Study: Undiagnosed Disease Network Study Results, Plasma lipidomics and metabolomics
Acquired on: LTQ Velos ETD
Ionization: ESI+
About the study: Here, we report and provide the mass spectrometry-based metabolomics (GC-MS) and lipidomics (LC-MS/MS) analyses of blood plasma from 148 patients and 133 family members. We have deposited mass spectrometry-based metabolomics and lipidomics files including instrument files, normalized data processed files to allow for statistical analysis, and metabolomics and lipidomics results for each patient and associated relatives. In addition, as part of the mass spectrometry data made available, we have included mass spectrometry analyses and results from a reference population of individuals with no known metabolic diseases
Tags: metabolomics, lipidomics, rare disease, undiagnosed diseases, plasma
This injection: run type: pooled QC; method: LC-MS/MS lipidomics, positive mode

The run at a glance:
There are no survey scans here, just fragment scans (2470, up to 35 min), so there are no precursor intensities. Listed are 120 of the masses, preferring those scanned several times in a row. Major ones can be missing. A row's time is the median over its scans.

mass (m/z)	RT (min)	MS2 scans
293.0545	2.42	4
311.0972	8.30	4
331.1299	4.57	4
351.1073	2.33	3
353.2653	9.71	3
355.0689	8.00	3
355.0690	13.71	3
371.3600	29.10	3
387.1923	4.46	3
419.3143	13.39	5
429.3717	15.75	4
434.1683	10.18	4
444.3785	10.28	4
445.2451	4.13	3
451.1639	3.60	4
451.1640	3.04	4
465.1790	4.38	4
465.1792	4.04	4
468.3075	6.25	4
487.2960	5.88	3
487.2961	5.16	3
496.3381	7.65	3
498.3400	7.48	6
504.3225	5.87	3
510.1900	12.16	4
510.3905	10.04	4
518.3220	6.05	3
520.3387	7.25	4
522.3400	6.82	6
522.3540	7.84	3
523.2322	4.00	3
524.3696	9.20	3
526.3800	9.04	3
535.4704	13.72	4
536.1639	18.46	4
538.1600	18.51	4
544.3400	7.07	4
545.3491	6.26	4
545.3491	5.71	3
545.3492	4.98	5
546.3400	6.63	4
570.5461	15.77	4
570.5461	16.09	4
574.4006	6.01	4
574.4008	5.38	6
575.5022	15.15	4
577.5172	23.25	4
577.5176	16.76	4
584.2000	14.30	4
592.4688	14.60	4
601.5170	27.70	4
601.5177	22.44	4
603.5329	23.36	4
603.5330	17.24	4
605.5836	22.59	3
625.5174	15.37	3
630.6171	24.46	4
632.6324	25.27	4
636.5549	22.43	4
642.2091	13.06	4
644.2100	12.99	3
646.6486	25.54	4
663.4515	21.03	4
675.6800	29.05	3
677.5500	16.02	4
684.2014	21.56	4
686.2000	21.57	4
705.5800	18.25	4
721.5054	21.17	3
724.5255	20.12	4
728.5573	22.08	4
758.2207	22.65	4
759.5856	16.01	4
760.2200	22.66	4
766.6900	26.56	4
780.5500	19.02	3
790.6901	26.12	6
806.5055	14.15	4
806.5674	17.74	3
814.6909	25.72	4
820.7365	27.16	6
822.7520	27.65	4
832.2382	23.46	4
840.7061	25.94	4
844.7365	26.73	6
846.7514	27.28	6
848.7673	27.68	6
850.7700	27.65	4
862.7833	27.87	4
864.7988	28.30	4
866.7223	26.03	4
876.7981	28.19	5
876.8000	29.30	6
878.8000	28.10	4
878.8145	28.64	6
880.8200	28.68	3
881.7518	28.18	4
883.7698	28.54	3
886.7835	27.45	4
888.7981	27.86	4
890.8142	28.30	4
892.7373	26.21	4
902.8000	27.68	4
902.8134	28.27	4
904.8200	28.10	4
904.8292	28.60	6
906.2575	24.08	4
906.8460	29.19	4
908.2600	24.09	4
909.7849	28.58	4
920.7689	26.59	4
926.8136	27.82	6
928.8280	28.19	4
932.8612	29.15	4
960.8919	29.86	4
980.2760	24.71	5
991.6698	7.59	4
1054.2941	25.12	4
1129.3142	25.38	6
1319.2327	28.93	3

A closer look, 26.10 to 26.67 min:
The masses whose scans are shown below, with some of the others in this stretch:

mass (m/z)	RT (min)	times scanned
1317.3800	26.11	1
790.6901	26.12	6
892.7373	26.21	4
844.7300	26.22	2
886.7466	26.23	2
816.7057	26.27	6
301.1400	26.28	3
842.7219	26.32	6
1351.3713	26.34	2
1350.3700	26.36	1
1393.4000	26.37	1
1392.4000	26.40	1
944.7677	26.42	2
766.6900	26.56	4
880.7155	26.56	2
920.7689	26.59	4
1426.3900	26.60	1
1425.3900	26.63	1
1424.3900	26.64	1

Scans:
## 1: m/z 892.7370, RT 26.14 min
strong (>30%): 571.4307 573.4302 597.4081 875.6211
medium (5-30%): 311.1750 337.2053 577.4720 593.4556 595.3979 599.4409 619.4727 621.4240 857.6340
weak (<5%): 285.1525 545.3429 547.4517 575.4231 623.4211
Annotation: The ion is C57H98NO6+. A better scan would help confirm this. Much of the strong signal is not assigned to this ion.

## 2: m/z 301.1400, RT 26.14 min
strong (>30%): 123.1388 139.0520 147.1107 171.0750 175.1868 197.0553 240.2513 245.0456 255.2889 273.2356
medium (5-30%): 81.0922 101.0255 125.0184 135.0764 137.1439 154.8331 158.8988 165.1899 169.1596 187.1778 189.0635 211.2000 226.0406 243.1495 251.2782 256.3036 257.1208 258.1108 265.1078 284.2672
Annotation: Ion formula probably C16H22NaO4+. A better scan would help confirm this.

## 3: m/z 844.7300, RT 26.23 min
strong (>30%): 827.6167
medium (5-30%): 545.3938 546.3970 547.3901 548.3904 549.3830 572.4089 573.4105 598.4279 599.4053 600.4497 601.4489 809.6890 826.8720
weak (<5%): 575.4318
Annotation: Ion formula probably C53H96NO6+. What was isolated is the M+2 isotope of that ion.

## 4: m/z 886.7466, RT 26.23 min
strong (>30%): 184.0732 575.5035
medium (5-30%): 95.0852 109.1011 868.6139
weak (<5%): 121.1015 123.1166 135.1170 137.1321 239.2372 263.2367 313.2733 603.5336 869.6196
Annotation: By mass alone: 109.1011 C8H13+, 95.0852 C7H11+. Formula: undetermined. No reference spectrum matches.

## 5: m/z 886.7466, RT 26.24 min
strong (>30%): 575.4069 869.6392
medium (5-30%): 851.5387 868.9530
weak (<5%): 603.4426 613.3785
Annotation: Ion formula probably C55H100NO7+. A better scan would help confirm this. Much of the strong signal is not assigned to this ion.

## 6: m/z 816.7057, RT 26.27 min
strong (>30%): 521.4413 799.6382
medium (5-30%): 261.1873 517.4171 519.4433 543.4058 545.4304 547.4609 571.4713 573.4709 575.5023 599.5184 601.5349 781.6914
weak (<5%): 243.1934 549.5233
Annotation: Ion formula probably C51H94NO6+.

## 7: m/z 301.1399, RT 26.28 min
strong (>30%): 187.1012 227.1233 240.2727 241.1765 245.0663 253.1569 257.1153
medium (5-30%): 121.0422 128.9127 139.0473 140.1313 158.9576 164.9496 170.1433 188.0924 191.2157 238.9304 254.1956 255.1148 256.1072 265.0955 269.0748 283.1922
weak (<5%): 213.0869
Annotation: Ion formula probably C16H22NaO4+. A better scan would help confirm this.

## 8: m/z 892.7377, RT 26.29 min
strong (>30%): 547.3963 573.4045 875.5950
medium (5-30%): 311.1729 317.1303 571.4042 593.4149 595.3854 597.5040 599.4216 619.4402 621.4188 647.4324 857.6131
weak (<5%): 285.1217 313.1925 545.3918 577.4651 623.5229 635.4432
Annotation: The ion is C57H98NO6+. A better scan would help confirm this.

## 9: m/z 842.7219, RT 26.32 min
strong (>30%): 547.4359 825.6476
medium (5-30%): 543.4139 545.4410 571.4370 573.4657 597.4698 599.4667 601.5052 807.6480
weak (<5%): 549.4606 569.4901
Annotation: The ion is C53H96NO6+. A better scan would help confirm this.

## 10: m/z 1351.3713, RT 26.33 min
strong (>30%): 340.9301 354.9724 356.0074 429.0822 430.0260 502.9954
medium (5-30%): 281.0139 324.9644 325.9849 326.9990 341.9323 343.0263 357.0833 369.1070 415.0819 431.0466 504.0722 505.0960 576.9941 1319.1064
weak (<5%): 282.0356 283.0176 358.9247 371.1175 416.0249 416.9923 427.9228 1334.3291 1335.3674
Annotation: Likely siloxane background ion. A better scan would help confirm this.

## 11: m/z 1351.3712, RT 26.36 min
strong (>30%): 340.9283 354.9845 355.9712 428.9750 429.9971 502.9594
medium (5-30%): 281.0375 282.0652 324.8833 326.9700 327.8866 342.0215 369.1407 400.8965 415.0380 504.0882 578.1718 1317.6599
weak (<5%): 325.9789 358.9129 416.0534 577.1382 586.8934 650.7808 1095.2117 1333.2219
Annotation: Likely siloxane background ion. A better scan would help confirm this.

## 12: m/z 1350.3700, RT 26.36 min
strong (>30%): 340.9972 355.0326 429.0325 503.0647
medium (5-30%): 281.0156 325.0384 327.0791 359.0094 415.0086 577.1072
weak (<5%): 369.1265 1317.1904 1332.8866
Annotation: Likely siloxane background ion. A better scan would help confirm this.

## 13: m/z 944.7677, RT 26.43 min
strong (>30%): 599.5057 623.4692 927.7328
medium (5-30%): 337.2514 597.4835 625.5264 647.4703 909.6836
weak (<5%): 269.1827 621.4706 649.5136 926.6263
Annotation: The ion is C61H102NO6+.

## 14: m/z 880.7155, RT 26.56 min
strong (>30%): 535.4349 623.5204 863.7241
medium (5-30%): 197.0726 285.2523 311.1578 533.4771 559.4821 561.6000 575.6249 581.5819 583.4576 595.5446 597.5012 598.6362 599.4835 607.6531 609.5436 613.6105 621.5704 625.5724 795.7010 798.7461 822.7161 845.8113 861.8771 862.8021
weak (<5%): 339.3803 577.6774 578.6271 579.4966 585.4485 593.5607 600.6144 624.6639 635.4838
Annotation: Ion formula probably C52H99NO7P+. A better scan would help confirm this.

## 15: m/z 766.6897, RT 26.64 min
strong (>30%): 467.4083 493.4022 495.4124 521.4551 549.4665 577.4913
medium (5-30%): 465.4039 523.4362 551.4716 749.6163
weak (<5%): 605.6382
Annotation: Ion formula probably C47H92NO6+. A better scan would help confirm this. Much of the strong signal is not assigned to this ion.

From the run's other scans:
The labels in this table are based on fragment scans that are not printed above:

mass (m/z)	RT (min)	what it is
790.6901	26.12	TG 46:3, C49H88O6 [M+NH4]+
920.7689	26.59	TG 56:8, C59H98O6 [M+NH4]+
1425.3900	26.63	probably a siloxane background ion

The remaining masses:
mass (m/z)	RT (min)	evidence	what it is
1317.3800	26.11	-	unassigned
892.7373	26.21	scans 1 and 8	probably C57H98NO6+ (the spectrum may be mixed)
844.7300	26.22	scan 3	perhaps an isotope peak of C53H96NO6+
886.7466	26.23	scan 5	tentatively C55H100NO7+ (the spectrum may be mixed)
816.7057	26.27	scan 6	tentatively C51H94NO6+
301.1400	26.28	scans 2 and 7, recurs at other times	tentatively C16H22NaO4+ (perhaps background, or a peak's tail)
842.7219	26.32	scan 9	probably C53H96NO6+
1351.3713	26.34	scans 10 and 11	probably a siloxane background ion
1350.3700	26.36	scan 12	probably a siloxane background ion
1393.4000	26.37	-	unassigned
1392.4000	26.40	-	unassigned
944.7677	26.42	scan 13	probably C61H102NO6+
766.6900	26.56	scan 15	tentatively C47H92NO6+ (the spectrum may be mixed)
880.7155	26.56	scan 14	tentatively C52H99NO7P+
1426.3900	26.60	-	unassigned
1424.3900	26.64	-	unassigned